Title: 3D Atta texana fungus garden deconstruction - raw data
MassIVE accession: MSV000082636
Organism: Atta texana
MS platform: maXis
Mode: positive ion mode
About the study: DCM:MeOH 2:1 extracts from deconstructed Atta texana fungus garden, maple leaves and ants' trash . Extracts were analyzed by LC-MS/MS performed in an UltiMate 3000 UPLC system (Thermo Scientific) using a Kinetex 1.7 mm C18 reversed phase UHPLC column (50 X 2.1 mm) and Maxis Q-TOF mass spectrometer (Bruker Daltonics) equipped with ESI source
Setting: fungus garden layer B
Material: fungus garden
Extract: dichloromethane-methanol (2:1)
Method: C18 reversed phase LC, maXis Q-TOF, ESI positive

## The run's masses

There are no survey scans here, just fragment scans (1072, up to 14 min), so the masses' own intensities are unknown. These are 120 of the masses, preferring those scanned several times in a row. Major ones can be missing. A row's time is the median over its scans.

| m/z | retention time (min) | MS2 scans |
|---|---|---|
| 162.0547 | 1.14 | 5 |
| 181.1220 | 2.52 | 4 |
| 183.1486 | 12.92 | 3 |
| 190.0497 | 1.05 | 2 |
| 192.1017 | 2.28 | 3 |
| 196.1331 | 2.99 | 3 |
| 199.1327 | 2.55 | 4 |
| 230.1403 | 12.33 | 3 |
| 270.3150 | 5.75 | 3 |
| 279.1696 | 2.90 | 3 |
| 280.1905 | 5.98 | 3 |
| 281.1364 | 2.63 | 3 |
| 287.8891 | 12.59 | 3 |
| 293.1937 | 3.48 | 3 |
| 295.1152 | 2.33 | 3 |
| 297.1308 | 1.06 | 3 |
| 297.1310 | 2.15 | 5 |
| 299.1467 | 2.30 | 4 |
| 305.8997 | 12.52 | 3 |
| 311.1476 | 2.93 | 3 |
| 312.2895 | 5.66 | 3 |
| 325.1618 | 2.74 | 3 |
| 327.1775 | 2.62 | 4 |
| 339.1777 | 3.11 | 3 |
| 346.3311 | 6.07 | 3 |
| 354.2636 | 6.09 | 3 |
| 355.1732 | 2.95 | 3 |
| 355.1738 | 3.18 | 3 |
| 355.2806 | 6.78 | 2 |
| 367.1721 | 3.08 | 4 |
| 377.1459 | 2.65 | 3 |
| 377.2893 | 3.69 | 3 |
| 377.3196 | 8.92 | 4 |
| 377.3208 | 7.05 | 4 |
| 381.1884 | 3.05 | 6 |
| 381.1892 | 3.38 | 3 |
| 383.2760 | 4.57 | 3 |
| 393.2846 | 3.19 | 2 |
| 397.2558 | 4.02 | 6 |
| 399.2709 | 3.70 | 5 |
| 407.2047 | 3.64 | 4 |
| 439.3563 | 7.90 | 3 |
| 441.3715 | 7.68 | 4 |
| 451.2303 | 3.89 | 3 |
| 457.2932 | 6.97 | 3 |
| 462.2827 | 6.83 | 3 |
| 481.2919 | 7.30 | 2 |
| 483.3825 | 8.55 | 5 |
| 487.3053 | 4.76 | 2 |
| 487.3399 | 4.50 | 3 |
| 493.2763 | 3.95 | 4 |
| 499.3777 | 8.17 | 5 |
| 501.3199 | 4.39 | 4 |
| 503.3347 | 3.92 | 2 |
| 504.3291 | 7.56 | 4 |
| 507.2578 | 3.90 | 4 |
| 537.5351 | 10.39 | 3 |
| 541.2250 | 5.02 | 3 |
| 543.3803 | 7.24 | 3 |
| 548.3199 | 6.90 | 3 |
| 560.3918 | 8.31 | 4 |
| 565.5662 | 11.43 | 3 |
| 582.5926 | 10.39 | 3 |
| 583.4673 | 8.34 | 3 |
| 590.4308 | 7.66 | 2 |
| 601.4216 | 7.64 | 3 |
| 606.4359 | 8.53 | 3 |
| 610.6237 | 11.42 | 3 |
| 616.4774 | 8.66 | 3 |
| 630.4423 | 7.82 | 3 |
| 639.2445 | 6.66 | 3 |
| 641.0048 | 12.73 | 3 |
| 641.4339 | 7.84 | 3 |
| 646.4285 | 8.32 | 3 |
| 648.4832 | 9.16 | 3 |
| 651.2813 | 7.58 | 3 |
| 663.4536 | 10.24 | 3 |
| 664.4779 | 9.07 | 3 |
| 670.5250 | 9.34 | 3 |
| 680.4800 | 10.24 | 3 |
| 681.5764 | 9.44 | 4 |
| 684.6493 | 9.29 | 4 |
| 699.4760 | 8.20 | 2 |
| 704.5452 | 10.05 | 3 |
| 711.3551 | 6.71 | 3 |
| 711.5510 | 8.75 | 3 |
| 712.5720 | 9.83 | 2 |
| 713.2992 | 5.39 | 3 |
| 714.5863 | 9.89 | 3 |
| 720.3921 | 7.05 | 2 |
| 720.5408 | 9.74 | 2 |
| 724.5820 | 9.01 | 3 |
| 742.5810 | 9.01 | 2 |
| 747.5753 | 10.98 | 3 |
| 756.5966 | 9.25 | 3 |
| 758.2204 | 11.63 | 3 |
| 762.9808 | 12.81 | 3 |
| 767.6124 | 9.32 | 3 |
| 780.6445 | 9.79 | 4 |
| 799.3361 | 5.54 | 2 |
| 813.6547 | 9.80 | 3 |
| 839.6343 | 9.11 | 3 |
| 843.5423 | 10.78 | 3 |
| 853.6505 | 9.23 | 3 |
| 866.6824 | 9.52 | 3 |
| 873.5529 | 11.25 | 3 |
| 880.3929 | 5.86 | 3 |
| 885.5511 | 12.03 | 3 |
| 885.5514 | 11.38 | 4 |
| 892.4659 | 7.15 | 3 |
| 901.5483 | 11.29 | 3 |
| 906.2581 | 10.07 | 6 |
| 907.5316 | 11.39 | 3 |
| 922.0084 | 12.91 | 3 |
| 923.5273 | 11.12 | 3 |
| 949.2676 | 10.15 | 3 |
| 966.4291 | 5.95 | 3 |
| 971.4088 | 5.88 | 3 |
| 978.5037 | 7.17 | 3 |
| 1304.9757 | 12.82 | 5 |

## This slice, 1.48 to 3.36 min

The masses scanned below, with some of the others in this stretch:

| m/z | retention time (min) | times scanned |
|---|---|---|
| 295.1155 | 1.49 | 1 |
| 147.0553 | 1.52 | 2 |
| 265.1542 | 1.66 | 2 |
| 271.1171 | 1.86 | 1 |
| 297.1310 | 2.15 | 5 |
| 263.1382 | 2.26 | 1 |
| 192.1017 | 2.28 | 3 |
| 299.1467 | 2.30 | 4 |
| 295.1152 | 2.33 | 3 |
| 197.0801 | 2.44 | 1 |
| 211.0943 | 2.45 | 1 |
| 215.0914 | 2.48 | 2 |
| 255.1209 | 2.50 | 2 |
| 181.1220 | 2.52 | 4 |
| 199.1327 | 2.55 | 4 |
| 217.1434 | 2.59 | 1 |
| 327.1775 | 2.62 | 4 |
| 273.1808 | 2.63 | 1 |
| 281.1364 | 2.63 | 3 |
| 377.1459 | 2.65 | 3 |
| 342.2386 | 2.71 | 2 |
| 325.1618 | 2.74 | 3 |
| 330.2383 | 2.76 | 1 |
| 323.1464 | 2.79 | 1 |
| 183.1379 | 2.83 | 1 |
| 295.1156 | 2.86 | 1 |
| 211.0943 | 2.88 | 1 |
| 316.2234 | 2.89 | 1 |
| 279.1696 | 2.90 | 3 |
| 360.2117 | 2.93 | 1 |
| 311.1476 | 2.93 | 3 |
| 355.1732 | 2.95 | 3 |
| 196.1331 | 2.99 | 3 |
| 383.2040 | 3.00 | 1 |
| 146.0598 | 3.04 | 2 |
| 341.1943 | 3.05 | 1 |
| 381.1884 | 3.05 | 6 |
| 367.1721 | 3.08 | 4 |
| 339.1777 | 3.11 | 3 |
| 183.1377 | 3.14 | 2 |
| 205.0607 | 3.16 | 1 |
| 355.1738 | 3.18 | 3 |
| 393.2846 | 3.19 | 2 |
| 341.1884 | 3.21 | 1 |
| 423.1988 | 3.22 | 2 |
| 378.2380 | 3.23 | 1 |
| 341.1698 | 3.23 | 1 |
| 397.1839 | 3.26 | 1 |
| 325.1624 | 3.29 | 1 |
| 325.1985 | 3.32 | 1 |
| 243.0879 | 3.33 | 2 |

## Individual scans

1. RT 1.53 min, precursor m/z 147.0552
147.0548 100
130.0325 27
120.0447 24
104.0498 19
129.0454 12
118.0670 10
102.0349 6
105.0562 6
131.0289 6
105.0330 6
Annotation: Likely formula C8H6N2O ([M+H]+, ion C8H7N2O+). A better scan would help confirm this.
Annotated peaks: m/z 104.0498 C7H6N+; m/z 105.0330 C7H5O+; m/z 105.0562 C7H7N+•; m/z 120.0447 C7H6NO+; m/z 129.0454 C8H5N2+; m/z 147.0548 C8H7N2O+ precursor
Ranked candidates for C8H6N2O [M+H]+: 2H-phthalazin-1-one, O=c1[nH]ncc2ccccc12 0.19; 2-aminoindol-3-one, NC1=Nc2ccccc2C1=O 0.06; 4-quinazolinol, Oc1ncnc2ccccc12 0.04; something else 0.71

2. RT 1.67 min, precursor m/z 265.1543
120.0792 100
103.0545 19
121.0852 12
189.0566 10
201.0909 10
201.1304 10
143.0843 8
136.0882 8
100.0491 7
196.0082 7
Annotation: Likely formula C14H20N2O3 ([M+H]+, ion C14H21N2O3+).

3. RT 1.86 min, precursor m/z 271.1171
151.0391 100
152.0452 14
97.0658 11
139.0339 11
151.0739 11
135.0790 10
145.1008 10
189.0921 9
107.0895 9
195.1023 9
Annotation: Tentative composition C13H19O6+.
Annotated peaks: m/z 145.1008 C11H13+; m/z 151.0391 C8H7O3+; m/z 195.1023 C11H15O3+

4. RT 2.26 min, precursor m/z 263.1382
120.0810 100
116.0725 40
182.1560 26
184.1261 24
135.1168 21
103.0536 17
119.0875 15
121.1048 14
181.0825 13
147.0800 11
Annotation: Likely formula C14H18N2O3 ([M+H]+, ion C14H19N2O3+).

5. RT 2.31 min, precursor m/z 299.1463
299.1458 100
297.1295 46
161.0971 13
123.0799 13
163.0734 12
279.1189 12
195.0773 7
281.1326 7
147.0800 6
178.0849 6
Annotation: Tentative composition C13H24NaO6+. A better scan would help confirm this.

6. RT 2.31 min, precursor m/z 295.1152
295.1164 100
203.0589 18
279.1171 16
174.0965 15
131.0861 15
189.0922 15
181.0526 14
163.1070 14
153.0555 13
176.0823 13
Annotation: Tentative composition C13H20NaO6+. A better scan would help confirm this.

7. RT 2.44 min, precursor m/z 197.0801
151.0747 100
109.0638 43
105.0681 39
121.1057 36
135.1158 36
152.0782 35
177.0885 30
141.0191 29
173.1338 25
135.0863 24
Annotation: [M+H]+ of C10H12O4; best candidate, uncertain: Cantharidin, CC12C(=O)OC(=O)C1(C)C1CCC2O1.

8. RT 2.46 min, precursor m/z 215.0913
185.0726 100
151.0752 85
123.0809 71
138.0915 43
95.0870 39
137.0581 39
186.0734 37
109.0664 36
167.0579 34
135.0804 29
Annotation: Tentative composition C10H15O5+. A better scan would help confirm this. Some main peaks are unassigned, so the spectrum may be mixed.

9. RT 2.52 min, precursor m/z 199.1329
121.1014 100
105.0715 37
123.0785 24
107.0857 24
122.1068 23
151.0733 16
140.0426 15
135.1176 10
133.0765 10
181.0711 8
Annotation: The ion is C11H19O3+.
Annotated peaks: m/z 107.0857 C8H11+; m/z 121.1014 C9H13+; m/z 135.1176 C10H15+

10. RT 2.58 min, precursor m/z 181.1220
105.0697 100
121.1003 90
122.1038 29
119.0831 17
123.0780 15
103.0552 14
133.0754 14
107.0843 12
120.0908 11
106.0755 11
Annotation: Likely formula C11H16O2 ([M+H]+, ion C11H17O2+). A better scan would help confirm this.
Annotated peaks: m/z 105.0697 C8H9+; m/z 121.1003 C9H13+

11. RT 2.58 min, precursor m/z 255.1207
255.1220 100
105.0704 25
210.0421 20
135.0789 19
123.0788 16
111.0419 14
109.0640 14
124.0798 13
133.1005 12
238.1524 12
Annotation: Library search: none. No formula scored well. Mass differences fit C5H8O4 to 123.0788, C6H10O4 to 109.0640. Fragments with one fitting formula: 133.1005 C10H13+, 105.0704 C8H9+.

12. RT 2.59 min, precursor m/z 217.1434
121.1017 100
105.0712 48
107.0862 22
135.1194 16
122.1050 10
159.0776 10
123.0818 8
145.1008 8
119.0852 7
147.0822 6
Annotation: The ion is C11H21O4+. A better scan would help confirm this.
Annotated peaks: m/z 107.0862 C8H11+; m/z 119.0852 C9H11+; m/z 121.1017 C9H13+; m/z 145.1008 C11H13+

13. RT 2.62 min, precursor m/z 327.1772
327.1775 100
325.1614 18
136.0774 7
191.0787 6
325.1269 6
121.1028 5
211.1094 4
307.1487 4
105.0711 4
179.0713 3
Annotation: Tentative composition C16H24N4NaO2+. A better scan would help confirm this.

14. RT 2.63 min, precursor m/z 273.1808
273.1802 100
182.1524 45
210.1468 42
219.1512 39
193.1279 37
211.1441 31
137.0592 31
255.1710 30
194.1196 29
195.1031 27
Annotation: Tentative composition C13H25N2O4+. A better scan would help confirm this.

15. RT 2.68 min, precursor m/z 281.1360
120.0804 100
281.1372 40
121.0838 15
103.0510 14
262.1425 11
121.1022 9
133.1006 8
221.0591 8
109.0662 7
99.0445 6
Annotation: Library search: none. No formula scored well. Fragments with one fitting formula: 133.1006 C10H13+, 120.0804 C8H10N+, 99.0445 C5H7O2+.

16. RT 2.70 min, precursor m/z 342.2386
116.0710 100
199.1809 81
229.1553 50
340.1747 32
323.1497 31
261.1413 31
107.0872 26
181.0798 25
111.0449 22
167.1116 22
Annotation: Tentative composition C17H32N3O4+.

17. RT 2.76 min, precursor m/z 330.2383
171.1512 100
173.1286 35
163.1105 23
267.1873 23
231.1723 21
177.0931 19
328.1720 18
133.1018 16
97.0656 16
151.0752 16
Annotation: The ion is C16H32N3O4+. A better scan would help confirm this.

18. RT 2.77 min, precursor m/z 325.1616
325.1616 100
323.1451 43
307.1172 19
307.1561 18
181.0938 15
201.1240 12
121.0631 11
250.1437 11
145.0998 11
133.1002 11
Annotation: Tentative composition C15H26NaO6+.

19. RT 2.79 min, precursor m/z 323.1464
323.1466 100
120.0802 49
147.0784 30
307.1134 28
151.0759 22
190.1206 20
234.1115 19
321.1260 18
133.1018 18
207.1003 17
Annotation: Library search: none. No formula scored well. Fragments with one fitting formula: 151.0759 C9H11O2+, 133.1018 C10H13+, 120.0802 C8H10N+.

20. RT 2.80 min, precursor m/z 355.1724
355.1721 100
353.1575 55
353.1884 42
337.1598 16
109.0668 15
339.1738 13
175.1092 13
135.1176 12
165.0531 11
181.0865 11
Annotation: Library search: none. No formula scored well. Mass differences fit C6H12O6 to 175.1092.

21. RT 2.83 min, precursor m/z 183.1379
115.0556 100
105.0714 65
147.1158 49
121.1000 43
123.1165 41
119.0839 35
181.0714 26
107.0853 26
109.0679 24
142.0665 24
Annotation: The ion is C11H19O2+.

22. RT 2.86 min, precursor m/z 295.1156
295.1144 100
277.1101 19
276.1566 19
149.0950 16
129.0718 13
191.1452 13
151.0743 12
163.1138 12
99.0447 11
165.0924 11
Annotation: Tentative composition C13H20NaO6+. A better scan would help confirm this.

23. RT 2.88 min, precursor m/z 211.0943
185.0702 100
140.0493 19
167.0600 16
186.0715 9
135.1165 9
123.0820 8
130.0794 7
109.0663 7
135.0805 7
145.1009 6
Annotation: Tentative composition C9H16NaO4+. A better scan would help confirm this. Some main peaks are unassigned, so the spectrum may be mixed.

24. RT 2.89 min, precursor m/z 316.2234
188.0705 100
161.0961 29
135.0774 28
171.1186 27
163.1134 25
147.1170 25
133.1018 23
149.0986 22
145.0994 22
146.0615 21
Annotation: Tentative composition C15H30N3O4+. A better scan would help confirm this.

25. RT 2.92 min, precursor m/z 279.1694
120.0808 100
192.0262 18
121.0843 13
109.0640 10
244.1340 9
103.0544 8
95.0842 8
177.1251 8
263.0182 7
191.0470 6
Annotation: Likely formula C15H22N2O3 ([M+H]+, ion C15H23N2O3+). Class: Carboxylic acids and derivatives.
Annotated peaks: m/z 103.0544 C8H7+; m/z 109.0640 C7H9O+; m/z 120.0808 C8H10N+; m/z 244.1340 C15H18NO2+

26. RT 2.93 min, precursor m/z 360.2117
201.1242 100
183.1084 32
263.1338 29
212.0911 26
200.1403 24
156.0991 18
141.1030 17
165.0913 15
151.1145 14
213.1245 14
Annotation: Tentative composition C16H30N3O6+. A better scan would help confirm this.
Annotated peaks: m/z 141.1030 C7H13N2O+; m/z 165.0913 C10H13O2+; m/z 201.1242 C9H17N2O3+; m/z 212.0911 C10H14NO4+

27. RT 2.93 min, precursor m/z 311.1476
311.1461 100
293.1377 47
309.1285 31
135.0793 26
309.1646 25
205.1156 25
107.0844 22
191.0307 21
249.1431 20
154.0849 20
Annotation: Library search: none. No formula scored well. Mass differences fit H2O to 293.1377.

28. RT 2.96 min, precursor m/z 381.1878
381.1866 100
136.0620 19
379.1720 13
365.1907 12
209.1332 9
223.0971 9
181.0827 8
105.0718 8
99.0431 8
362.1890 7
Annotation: Tentative composition C18H30NaO7+. A better scan would help confirm this.

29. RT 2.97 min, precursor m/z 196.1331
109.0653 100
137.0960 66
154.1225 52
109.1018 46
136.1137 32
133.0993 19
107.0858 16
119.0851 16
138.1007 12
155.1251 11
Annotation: The ion is C11H18NO2+.
Annotated peaks: m/z 107.0858 C8H11+; m/z 109.0653 C7H9O+; m/z 109.1018 C8H13+; m/z 119.0851 C9H11+; m/z 137.0960 C9H13O+; m/z 154.1225 C9H16NO+

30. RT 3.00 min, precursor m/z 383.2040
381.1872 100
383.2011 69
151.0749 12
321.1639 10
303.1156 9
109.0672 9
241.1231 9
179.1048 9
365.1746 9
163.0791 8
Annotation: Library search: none. Tentative formulas, best first: C18H32NaO7+ 0.19.

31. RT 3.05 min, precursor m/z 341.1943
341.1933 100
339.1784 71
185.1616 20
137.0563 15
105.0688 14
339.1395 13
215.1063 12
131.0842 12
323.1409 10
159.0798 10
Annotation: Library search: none. Tentative formulas, best first: C18H29O6+ 0.71. Assuming C18H29O6+: fragment formulas: 159.0798 C11H11O+, 105.0688 C8H9+.

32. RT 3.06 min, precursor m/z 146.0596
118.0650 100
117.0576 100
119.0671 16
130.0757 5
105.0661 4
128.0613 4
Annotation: The ion is C9H8NO+.
Annotated peaks: m/z 117.0576 C8H7N+•; m/z 118.0650 C8H8N+

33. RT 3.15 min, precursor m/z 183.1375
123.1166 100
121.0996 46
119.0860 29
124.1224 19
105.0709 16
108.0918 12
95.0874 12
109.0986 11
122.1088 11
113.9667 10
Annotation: Likely formula C11H18O2 ([M+H]+, ion C11H19O2+).
Annotated peaks: m/z 119.0860 C9H11+; m/z 123.1166 C9H15+
Ranked candidates for C11H18O2 [M+H]+: 6-(3-hexenyl)tetrahydro-2H-pyran-2-one, CCC=CCCC1CCCC(=O)O1 0.24; C=CCC1C(COC(C)=O)C1(C)C 0.09; something else 0.67

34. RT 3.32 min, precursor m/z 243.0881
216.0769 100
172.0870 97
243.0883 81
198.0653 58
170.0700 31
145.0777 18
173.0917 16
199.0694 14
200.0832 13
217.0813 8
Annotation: Neutral formula C12H10N4O2 ([M+H]+); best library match lumichrome, SMILES Cc1cc2nc3[nH]c(=O)[nH]c(=O)c3nc2cc1C. (Organoheterocyclic compounds / Pteridines and derivatives).
Annotated peaks: m/z 172.0870 C10H10N3+; m/z 198.0653 C11H8N3O+; m/z 216.0769 C11H10N3O2+; m/z 243.0883 C12H11N4O2+ precursor

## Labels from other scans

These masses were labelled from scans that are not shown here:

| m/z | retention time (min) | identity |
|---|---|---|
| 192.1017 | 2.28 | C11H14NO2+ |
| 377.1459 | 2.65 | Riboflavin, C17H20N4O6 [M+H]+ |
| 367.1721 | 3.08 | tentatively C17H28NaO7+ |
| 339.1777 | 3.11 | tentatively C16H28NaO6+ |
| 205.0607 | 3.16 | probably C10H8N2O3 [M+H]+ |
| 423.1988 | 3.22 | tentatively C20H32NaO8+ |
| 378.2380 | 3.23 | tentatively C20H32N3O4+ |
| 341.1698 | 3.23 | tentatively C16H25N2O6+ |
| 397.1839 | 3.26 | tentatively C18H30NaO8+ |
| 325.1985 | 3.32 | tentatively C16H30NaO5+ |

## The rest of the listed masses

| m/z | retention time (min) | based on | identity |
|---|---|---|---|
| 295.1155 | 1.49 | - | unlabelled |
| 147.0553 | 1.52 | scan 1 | probably C8H6N2O [M+H]+ |
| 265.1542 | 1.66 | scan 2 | probably C14H20N2O3 [M+H]+ |
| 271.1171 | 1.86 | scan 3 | tentatively C13H19O6+ |
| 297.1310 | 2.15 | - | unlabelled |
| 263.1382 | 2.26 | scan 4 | probably C14H18N2O3 [M+H]+ |
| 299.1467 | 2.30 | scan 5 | tentatively C13H24NaO6+ |
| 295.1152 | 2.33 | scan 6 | tentatively C13H20NaO6+ |
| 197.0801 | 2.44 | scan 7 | tentatively Cantharidin, C10H12O4 [M+H]+ |
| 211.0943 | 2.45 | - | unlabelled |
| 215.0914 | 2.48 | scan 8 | tentatively C10H15O5+ (the spectrum may be mixed) |
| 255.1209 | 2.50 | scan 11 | unlabelled |
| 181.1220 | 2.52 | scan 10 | probably C11H16O2 [M+H]+ |
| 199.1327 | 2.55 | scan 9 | C11H19O3+ |
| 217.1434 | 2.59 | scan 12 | probably C11H21O4+ |
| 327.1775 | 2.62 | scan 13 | tentatively C16H24N4NaO2+ |
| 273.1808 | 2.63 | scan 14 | tentatively C13H25N2O4+ |
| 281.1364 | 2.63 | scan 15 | unlabelled |
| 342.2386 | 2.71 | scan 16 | tentatively C17H32N3O4+ |
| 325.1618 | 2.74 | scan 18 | tentatively C15H26NaO6+ |
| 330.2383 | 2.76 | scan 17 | probably C16H32N3O4+ |
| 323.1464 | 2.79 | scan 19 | unlabelled |
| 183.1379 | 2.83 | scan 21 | probably C11H19O2+ |
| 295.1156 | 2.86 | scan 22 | tentatively C13H20NaO6+ |
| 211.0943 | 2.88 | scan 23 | tentatively C9H16NaO4+ (the spectrum may be mixed) |
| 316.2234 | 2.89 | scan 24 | tentatively C15H30N3O4+ |
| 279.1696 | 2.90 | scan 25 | probably C15H22N2O3 [M+H]+ |
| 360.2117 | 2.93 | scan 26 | tentatively C16H30N3O6+ |
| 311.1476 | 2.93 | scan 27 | unlabelled |
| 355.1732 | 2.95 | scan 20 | unlabelled |
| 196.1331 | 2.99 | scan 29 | C11H18NO2+ |
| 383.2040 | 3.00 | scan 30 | unlabelled |
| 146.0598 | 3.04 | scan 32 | C9H8NO+ |
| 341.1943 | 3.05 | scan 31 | unlabelled |
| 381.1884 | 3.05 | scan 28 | tentatively C18H30NaO7+ |
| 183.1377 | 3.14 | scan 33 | probably C11H18O2 [M+H]+ |
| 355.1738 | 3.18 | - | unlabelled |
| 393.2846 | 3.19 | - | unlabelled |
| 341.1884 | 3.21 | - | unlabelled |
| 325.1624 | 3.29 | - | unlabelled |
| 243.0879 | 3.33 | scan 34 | putatively lumichrome, C12H10N4O2 [M+H]+ |